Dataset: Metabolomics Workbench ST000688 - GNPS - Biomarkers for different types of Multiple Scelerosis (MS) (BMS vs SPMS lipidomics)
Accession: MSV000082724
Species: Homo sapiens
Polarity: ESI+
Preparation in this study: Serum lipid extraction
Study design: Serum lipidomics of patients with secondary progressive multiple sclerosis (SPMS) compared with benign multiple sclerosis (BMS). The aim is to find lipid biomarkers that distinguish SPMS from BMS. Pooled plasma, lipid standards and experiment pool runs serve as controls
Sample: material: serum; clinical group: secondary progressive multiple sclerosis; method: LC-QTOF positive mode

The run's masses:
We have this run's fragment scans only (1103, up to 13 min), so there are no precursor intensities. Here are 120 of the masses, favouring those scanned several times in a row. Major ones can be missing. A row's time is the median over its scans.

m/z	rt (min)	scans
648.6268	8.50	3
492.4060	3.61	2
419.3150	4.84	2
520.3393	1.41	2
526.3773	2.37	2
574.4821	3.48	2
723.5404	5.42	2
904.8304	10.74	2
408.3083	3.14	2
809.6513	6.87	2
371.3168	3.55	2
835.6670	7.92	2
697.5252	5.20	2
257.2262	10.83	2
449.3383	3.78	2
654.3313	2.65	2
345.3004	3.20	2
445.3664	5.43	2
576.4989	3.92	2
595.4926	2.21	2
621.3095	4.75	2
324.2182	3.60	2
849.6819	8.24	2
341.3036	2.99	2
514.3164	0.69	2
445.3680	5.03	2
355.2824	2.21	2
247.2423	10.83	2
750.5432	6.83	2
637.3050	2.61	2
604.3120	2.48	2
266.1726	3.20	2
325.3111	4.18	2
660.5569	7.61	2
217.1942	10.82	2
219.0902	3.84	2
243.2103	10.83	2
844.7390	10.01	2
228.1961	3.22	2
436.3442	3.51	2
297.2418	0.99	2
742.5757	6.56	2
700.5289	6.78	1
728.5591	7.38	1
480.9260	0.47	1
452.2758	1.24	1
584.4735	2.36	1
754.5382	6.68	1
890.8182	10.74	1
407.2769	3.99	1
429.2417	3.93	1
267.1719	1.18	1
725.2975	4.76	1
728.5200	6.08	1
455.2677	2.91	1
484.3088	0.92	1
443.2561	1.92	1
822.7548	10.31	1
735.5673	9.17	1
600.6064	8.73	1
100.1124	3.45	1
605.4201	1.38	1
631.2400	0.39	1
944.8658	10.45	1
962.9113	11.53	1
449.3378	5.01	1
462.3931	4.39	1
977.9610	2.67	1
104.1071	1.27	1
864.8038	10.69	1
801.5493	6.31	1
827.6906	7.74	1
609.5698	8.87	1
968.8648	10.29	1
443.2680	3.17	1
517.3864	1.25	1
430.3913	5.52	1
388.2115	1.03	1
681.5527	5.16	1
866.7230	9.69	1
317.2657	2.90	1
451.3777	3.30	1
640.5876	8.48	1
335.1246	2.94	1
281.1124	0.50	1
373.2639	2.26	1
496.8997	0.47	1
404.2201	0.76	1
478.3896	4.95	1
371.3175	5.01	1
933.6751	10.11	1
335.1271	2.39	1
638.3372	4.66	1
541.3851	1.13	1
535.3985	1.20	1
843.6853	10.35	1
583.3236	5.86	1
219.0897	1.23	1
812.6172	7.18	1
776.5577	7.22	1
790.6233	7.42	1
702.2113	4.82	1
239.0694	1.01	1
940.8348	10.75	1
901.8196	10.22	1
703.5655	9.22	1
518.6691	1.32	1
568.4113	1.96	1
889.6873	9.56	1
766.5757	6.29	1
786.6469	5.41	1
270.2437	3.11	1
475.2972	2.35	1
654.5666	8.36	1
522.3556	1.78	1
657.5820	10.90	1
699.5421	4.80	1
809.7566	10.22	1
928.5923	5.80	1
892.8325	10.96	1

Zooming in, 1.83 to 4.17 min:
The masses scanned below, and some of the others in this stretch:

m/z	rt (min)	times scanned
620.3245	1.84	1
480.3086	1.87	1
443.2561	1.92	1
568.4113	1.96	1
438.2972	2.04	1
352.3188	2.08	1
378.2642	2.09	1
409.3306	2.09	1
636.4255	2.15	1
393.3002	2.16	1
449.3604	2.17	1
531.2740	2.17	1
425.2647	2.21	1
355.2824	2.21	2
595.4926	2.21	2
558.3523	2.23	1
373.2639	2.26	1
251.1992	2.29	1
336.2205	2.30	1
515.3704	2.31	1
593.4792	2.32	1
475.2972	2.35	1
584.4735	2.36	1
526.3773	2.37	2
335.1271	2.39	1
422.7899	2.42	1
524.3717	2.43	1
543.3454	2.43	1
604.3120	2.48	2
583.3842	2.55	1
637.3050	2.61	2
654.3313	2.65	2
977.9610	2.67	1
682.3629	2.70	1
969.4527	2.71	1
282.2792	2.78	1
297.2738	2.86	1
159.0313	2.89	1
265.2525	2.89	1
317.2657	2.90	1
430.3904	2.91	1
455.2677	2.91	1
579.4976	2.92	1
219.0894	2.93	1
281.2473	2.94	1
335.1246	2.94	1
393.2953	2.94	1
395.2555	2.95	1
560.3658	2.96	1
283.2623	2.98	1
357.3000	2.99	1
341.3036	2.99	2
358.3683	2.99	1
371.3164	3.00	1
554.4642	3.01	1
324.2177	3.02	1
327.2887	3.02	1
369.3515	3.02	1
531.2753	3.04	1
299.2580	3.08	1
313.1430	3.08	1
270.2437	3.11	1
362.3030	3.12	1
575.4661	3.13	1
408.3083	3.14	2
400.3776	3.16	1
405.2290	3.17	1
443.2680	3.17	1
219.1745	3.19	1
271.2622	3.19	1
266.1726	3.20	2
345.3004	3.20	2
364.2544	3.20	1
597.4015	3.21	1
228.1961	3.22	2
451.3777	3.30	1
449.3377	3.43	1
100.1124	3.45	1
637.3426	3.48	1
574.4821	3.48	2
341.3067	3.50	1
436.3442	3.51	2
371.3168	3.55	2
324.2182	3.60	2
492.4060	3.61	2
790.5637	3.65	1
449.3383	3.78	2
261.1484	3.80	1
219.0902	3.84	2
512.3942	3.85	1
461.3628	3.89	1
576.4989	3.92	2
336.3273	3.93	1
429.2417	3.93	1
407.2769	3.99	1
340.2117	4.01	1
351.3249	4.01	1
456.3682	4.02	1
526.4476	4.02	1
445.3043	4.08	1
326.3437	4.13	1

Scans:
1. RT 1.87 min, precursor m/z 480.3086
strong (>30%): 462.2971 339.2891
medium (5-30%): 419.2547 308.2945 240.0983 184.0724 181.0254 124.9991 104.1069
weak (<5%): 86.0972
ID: Composition C23H47NO7P+; not identified further. Likely class: Glycerophospholipids.
Peaks:
- m/z 462.2971 C23H45NO6P+
- m/z 419.2547 C21H40O6P+
- m/z 339.2891 C21H39O3+
- m/z 308.2945 C20H38NO+
- m/z 240.0983 C8H19NO5P+
- m/z 184.0724 C5H15NO4P+
- m/z 181.0254 C5H10O5P+
- m/z 124.9991 C2H6O4P+
- m/z 104.1069 C5H14NO+

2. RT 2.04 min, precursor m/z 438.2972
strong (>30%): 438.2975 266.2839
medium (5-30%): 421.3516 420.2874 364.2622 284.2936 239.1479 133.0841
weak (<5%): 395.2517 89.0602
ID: C21H44NO6P, [M+H]+: LPE O-16:1 or an isomer (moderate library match). Class: ether lysophosphatidylethanolamine.
Peaks:
- m/z 438.2975 C21H45NO6P+ (precursor)
- m/z 420.2874 C21H43NO5P+
- m/z 364.2622 C18H39NO4P+
- m/z 284.2936 C18H38NO+
- m/z 266.2839 C18H36N+

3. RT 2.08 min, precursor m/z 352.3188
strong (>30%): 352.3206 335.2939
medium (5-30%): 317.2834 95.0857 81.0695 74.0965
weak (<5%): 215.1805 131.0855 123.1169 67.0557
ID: Composition C22H42NO2+; not identified further.
Peaks:
- m/z 352.3206 C22H42NO2+ (precursor)
- m/z 335.2939 C22H39O2+
- m/z 317.2834 C22H37O+
- m/z 131.0855 C10H11+
- m/z 123.1169 C9H15+
- m/z 95.0857 C7H11+
- m/z 81.0695 C6H9+

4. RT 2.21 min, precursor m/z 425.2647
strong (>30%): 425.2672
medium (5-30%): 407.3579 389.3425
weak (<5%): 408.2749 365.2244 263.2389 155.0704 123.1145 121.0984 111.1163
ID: Small ions: 155.0704 C8H11O3+, 111.1163 C8H15+.

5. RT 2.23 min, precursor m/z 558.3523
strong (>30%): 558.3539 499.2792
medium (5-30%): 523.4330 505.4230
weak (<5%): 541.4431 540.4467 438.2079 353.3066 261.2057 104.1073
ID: Tentatively the lipid LPC 19:1 (C27H54NO7P, [M+Na]+).
Peaks:
- m/z 558.3539 C27H54NNaO7P+ (precursor)
- m/z 499.2792 C24H45NaO7P+
- m/z 261.2057 C14H29O4+
- m/z 104.1073 C5H14NO+

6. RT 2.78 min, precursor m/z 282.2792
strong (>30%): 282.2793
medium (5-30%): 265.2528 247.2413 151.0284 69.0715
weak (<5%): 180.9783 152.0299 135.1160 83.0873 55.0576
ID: C18H36NO+; most likely C18H35NO as [M+H]+. No structure assigned. Likely class: Fatty Acyls.
Peaks:
- m/z 282.2793 C18H36NO+ (precursor)
- m/z 265.2528 C18H33O+
- m/z 247.2413 C18H31+
- m/z 135.1160 C10H15+

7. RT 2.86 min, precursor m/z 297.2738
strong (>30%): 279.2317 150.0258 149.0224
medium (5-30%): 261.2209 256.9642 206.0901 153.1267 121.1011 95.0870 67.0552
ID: Small ions: 67.0552 C5H7+.

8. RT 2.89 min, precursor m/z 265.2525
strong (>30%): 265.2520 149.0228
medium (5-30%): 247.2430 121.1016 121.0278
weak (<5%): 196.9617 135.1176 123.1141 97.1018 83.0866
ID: Best ion formula, uncertain: C18H33O+. Another ion of the same compound would help confirm this. Some main peaks are unassigned, so the spectrum may be mixed.

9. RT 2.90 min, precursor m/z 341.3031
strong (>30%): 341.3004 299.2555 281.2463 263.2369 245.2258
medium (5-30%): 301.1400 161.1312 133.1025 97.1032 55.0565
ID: Precursor loses C3H6 to 299.2555.

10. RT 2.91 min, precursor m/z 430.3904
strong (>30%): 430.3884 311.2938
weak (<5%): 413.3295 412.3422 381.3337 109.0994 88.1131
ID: Candidate ion formulas, none certain: C25H52NO4+ 0.57.

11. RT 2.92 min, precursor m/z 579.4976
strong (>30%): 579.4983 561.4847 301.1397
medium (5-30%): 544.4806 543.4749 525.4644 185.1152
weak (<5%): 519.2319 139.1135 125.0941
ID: Precursor loses H2O to 561.4847, 2 H2O to 543.4749, 3 H2O to 525.4644.

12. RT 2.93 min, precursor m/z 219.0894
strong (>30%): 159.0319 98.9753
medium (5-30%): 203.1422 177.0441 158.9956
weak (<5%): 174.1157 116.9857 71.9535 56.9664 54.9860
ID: Reads as metal adduct ion.

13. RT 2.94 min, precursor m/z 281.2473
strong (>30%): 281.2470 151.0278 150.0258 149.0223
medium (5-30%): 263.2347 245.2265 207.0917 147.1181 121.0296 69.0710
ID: Best ion formula, uncertain: C18H33O2+. This scan alone may not settle the call. Some main peaks are unassigned, so the spectrum may be mixed.

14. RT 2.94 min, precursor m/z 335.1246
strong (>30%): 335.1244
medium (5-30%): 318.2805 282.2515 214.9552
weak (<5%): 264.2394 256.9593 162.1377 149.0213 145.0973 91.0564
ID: Best ion formula, uncertain: C19H20NaO4+.

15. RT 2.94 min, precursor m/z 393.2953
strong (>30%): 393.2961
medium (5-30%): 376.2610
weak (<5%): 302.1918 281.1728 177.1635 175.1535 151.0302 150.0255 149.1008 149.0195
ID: Best ion formula, uncertain: C22H42NaO4+. Another ion of the same compound would help confirm this.

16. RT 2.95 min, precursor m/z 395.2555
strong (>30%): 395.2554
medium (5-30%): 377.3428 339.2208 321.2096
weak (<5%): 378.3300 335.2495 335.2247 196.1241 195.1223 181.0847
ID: Composition C21H40KO4+; not identified further. Another ion of the same compound would help confirm this.

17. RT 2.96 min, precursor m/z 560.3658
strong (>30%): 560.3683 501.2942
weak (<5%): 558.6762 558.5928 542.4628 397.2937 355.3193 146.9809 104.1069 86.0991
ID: C27H56NNaO7P+; most likely C27H56NO7P as [M+Na]+. No structure assigned. Likely class: Glycerophospholipids.
Peaks:
- m/z 560.3683 C27H56NNaO7P+ (precursor)
- m/z 501.2942 C24H47NaO7P+
- m/z 355.3193 C22H43O3+
- m/z 146.9809 C2H5NaO4P+
- m/z 104.1069 C5H14NO+

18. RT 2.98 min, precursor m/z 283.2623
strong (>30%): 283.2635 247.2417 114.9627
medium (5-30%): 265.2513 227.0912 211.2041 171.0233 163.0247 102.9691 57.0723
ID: Composition C18H35O2+; not identified further.

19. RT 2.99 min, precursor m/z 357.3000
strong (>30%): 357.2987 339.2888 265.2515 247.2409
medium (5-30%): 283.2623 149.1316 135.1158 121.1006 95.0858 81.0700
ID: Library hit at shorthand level: MG 18:1 | C21H40O4 | [M+H]+. Double-bond position and branching are not determined. Belongs to monoacylglycerol.
Peaks:
- m/z 357.2987 C21H41O4+ (precursor)
- m/z 339.2888 C21H39O3+
- m/z 283.2623 C18H35O2+
- m/z 265.2515 C18H33O+
- m/z 247.2409 C18H31+
- m/z 149.1316 C11H17+
- m/z 135.1158 C10H15+
- m/z 121.1006 C9H13+
- m/z 95.0858 C7H11+
- m/z 81.0700 C6H9+

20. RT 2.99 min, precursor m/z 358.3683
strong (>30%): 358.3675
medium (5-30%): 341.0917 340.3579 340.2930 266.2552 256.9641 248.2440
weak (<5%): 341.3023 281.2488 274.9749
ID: Best ion formula, uncertain: C22H48NO2+. The call may need more than this one scan.

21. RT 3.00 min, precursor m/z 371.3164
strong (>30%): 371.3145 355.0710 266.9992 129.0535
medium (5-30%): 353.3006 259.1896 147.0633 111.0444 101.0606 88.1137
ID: Composition C22H43O4+; not identified further.

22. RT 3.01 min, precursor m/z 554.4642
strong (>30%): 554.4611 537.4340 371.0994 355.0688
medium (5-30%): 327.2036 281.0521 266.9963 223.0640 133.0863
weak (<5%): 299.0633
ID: Small ions: 133.0863 C6H13O3+. Commonly read as 133.0863 (polyethylene glycol unit), though other structures fit.

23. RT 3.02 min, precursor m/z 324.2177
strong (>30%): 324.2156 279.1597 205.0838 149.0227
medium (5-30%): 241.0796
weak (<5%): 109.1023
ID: C18H30NO4+; most likely C18H26O4 as [M+NH4]+. No structure assigned. Likely class: Benzene and substituted derivatives. This scan alone may not settle the call.
Peaks:
- m/z 324.2156 C18H30NO4+ (precursor)
- m/z 279.1597 C16H23O4+
- m/z 149.0227 C8H5O3+

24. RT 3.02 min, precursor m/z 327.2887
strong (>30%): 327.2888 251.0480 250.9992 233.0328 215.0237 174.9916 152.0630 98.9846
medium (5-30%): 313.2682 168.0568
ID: Best ion formula, uncertain: C20H39O3+. The call may need more than this one scan.

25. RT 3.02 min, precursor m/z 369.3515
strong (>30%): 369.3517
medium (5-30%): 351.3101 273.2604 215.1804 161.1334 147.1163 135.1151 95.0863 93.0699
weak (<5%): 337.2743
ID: Composition C27H45+; not identified further. This scan alone may not settle the call.
Possible structures for C27H46O [M+H-H2O]+ (probability):
- Cholesterol, CC(C)CCCC(C)C1CCC2C3CC=C4CC(O)CCC4(C)C3CCC12C: 0.10
- CC(C)CCCC(C)C1CCC2C3CC(O)C4=CCCCC4(C)C3CCC12C: 0.05
- CC(C)CCCC(C)C1CCC2C3C(O)CC4=CCCCC4(C)C3CCC12C: 0.03
- other: 0.82
Peaks:
- m/z 369.3517 C27H45+ (precursor)
- m/z 215.1804 C16H23+
- m/z 147.1163 C11H15+
- m/z 95.0863 C7H11+
- m/z 93.0699 C7H9+

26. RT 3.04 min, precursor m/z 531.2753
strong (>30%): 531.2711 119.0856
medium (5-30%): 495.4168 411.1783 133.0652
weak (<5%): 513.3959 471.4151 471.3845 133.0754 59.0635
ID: Candidate ion formulas, none certain: C33H39O6+ 0.29. Small ions: 119.0856 C9H11+.

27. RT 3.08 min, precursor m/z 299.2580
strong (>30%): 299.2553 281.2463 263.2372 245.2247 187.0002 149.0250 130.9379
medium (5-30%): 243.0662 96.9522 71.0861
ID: Composition C18H35O3+; not identified further. This scan alone may not settle the call.

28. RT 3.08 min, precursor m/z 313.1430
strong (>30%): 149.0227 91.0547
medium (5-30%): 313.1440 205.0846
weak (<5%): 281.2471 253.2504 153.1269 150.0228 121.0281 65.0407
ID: Likely Benzyl butyl phthalate, CCCCOC(=O)c1ccccc1C(=O)OCc1ccccc1 or a close isomer (C19H20O4, [M+H]+). Likely class: Benzene and substituted derivatives.
Possible structures for C19H20O4 [M+H]+ (probability):
- Benzyl butyl phthalate, CCCCOC(=O)c1ccccc1C(=O)OCc1ccccc1: 0.45
- other: 0.55
Peaks:
- m/z 313.1440 C19H21O4+ (precursor)
- m/z 205.0846 C12H13O3+
- m/z 149.0227 C8H5O3+
- m/z 91.0547 C7H7+

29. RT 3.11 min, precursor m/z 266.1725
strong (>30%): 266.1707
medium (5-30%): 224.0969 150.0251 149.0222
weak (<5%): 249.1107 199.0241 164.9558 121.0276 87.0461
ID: Composition C13H25NNaO3+; not identified further. Another ion of the same compound would help confirm this.

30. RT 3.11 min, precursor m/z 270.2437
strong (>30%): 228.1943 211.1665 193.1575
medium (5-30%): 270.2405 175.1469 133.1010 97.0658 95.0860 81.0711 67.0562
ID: Small ions: 95.0860 C7H11+.

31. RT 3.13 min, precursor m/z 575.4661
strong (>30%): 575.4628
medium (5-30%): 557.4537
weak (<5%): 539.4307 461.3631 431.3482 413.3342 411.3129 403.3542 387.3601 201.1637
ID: Best ion formula, uncertain: C36H63O5+.
Peaks:
- m/z 575.4628 C36H63O5+ (precursor)
- m/z 557.4537 C36H61O4+
- m/z 461.3631 C29H49O4+
- m/z 403.3542 C27H47O2+
- m/z 387.3601 C27H47O+
- m/z 201.1637 C15H21+

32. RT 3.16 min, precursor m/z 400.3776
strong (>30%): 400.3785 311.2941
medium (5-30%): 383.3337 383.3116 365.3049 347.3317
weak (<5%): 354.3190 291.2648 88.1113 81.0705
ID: Best ion formula, uncertain: C24H50NO3+.
Possible structures (probability):
- 13-oxotetracosanoic acid, CCCCCCCCCCCC(=O)CCCCCCCCCCCC(=O)O as [M+NH4]+: 0.08
- 2-hydroxyethyl-dimethyl-(2-octadecanoyloxyethyl)azanium, CCCCCCCCCCCCCCCCCC(=O)OCC[N+](C)(C)CCO as [M]+: 0.05
- other: 0.87
Peaks:
- m/z 400.3785 C24H50NO3+ (precursor)
- m/z 347.3317 C24H43O+
- m/z 311.2941 C20H39O2+
- m/z 88.1113 C5H14N+

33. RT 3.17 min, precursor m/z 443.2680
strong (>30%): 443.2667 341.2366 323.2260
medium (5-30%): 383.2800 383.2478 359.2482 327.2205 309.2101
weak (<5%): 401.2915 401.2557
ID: Candidate ion formulas, none certain: C29H35N2O2+ 0.12; C21H39N4O4S+ 0.09. Precursor loses C2H4O2 to 383.2478.

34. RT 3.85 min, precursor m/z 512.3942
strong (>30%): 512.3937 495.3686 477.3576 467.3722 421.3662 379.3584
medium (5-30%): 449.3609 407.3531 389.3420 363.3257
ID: C29H54NO6+; most likely C29H50O6 as [M+NH4]+. No structure assigned.
Peaks:
- m/z 512.3937 C29H54NO6+ (precursor)
- m/z 495.3686 C29H51O6+
- m/z 477.3576 C29H49O5+
- m/z 467.3722 C28H51O5+
- m/z 449.3609 C28H49O4+
- m/z 421.3662 C27H49O3+
- m/z 407.3531 C26H47O3+
- m/z 389.3420 C26H45O2+
- m/z 379.3584 C25H47O2+
- m/z 363.3257 C24H43O2+

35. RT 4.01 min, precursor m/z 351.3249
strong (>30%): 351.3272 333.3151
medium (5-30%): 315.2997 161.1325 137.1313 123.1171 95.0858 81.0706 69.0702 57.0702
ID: Likely the lipid FA 23:2 (C23H42O2, [M+H]+).
Peaks:
- m/z 351.3272 C23H43O2+ (precursor)
- m/z 333.3151 C23H41O+
- m/z 161.1325 C12H17+
- m/z 137.1313 C10H17+
- m/z 123.1171 C9H15+
- m/z 95.0858 C7H11+
- m/z 81.0706 C6H9+
- m/z 69.0702 C5H9+
- m/z 57.0702 C4H9+

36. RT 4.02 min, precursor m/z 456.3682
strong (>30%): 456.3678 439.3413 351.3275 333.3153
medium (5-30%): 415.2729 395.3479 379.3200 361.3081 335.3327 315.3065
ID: C26H50NO5+; most likely C26H46O5 as [M+NH4]+. No structure assigned.
Possible structures for C26H46O5 [M+NH4]+ (probability):
- CCCCCCCCCCCCCCCCCC=C1CC(CO)(COC(C)=O)OC1=O: 0.46
- other: 0.54
Peaks:
- m/z 456.3678 C26H50NO5+ (precursor)
- m/z 439.3413 C26H47O5+
- m/z 379.3200 C24H43O3+
- m/z 361.3081 C24H41O2+
- m/z 351.3275 C23H43O2+
- m/z 333.3153 C23H41O+

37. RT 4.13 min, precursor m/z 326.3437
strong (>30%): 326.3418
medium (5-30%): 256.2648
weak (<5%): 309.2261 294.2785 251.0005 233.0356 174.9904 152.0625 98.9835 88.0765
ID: C21H44NO+; most likely C21H43NO as [M+H]+. No structure assigned.

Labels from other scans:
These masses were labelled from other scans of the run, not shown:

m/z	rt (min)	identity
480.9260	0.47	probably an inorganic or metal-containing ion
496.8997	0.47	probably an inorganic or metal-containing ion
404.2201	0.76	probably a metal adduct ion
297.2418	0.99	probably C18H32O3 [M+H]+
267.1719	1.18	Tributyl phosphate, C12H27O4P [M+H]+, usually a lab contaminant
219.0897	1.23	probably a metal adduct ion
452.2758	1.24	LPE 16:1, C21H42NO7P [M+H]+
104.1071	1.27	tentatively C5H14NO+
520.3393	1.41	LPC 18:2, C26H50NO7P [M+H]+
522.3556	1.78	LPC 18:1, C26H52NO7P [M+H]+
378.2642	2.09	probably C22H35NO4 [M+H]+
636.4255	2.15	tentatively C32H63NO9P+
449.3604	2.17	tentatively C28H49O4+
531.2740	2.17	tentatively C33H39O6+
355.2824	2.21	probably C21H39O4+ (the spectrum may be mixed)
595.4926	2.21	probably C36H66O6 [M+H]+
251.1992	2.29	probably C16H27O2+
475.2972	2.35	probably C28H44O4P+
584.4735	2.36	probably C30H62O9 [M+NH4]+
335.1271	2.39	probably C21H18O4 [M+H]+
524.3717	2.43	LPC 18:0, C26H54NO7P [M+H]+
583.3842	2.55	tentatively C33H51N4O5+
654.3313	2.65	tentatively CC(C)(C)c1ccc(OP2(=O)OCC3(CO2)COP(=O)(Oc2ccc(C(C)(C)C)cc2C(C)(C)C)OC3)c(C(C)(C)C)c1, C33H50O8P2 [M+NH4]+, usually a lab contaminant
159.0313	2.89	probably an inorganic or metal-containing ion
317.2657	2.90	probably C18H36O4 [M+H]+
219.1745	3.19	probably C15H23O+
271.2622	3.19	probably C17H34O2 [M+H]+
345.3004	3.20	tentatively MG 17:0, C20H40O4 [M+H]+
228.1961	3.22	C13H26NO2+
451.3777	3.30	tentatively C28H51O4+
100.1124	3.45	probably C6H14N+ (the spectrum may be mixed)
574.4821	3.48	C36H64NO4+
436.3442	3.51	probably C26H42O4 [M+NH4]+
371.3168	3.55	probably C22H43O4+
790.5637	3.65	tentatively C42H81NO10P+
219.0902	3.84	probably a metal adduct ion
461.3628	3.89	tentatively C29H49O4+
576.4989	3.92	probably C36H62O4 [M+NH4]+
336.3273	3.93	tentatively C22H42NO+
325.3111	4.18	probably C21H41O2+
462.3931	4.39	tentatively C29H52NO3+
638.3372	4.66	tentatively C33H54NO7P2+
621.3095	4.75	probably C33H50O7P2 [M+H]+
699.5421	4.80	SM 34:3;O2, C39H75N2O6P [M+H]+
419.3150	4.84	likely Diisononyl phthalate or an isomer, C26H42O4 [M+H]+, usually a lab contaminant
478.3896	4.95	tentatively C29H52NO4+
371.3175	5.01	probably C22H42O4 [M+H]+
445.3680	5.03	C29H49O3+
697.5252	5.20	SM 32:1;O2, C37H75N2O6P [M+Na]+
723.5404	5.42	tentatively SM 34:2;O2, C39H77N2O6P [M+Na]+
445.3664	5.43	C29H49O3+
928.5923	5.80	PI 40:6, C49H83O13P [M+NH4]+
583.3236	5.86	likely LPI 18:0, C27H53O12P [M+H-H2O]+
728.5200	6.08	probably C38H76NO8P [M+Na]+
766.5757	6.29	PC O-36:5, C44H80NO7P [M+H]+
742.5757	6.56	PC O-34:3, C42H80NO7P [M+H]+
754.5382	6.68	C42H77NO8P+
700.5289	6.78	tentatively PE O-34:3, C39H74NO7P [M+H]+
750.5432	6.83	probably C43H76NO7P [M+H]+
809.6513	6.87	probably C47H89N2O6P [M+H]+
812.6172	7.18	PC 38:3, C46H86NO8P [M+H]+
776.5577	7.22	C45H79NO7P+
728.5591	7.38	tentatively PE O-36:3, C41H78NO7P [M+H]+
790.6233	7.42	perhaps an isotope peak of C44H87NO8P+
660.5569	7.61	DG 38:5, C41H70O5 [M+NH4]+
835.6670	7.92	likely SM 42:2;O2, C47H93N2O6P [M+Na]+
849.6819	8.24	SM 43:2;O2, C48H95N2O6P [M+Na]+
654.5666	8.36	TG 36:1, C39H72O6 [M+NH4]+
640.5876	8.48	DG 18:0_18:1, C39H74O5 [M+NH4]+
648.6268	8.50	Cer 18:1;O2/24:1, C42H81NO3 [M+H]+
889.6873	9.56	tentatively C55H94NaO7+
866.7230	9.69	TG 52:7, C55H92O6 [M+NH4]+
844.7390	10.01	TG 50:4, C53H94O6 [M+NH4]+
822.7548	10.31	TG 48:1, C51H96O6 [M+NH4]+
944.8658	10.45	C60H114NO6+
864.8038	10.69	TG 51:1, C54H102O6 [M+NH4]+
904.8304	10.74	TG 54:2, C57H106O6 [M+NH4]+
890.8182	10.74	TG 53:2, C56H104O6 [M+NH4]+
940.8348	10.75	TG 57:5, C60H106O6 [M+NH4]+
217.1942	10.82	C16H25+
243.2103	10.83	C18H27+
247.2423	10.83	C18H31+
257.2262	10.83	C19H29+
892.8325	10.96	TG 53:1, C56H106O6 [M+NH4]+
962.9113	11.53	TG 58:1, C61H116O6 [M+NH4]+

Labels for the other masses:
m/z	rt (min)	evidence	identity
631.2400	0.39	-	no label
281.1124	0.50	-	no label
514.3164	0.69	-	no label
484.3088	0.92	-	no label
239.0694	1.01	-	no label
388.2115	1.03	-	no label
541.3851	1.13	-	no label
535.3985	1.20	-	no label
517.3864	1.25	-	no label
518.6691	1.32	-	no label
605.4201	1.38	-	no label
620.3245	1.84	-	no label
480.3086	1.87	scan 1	C23H47NO7P+
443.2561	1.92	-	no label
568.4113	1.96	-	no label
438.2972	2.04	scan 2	tentatively LPE O-16:1 or an isomer, C21H44NO6P [M+H]+
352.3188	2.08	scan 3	C22H42NO2+
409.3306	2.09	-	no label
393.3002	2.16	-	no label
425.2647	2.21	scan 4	no label
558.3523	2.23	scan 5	tentatively LPC 19:1, C27H54NO7P [M+Na]+
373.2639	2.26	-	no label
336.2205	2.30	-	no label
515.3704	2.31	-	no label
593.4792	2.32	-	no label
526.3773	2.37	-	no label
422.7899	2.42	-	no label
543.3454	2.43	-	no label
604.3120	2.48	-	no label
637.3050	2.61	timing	probably [M+H]+ of the molecule that gives 654.3313 (C33H50O8P2), usually a lab contaminant
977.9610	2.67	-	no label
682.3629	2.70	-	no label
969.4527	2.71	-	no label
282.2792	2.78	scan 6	probably C18H35NO [M+H]+
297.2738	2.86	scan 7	no label
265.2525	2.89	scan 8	tentatively C18H33O+ (the spectrum may be mixed)
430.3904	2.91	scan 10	no label
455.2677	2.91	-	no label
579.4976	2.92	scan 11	no label
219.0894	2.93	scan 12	probably a metal adduct ion
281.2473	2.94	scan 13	tentatively C18H33O2+ (the spectrum may be mixed)
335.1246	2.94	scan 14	tentatively C19H20NaO4+
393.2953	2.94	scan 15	tentatively C22H42NaO4+
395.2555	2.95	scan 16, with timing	probably [M+K]+ of the molecule that gives 357.3000 (putatively MG 18:1)
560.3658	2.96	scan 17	probably C27H56NO7P [M+Na]+
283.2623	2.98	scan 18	probably C18H35O2+
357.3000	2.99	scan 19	putatively MG 18:1, C21H40O4 [M+H]+
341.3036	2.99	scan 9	no label
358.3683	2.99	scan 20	tentatively C22H48NO2+
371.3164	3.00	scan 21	probably C22H43O4+
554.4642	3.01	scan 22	no label
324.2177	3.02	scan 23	probably C18H26O4 [M+NH4]+
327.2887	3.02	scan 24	tentatively C20H39O3+
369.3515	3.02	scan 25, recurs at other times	probably C27H45+ (perhaps background, or a peak's tail)
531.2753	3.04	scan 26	no label
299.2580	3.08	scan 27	probably C18H35O3+
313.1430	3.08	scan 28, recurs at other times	likely Benzyl butyl phthalate or an isomer, C19H20O4 [M+H]+, usually a lab contaminant (perhaps background, or a peak's tail)
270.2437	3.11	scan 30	no label
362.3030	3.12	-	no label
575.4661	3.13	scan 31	tentatively C36H63O5+
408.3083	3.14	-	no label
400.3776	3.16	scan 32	tentatively C24H50NO3+
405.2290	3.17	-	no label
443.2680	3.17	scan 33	no label
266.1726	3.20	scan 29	probably C13H25NNaO3+
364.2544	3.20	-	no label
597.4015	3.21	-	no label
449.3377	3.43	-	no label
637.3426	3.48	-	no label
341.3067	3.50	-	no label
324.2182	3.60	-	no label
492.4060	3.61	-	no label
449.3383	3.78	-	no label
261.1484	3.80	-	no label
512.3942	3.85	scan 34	probably C29H50O6 [M+NH4]+
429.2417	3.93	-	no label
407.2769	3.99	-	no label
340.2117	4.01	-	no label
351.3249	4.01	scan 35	likely FA 23:2, C23H42O2 [M+H]+
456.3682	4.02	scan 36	probably C26H46O5 [M+NH4]+
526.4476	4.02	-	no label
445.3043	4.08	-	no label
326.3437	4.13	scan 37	probably C21H43NO [M+H]+
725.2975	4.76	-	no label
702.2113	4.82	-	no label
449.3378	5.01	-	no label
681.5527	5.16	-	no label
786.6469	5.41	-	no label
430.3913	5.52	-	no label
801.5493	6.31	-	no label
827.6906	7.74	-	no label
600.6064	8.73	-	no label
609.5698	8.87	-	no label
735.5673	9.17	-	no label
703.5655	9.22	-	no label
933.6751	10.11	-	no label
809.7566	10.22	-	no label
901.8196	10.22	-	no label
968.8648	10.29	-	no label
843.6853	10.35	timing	probably [M+K]+ of the molecule that gives 822.7548 (TG 48:1)
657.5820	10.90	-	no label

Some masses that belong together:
- At 2.65 min, 2 masses probably come from one molecule, tentatively CC(C)(C)c1ccc(OP2(=O)OCC3(CO2)COP(=O)(Oc2ccc(C(C)(C)C)cc2C(C)(C)C)OC3)c(C(C)(C)C)c1 (C33H50O8P2), usually a lab contaminant: 654.3313 [M+NH4]+ and 637.3050 [M+H]+.
- At 2.99 min, 2 masses probably come from one molecule, putatively MG 18:1 (C21H40O4): 357.3000 [M+H]+ and 395.2555 [M+K]+.
- At 10.31 min, 2 masses probably come from one molecule, TG 48:1 (C51H96O6): 822.7548 [M+NH4]+ and 843.6853 [M+K]+.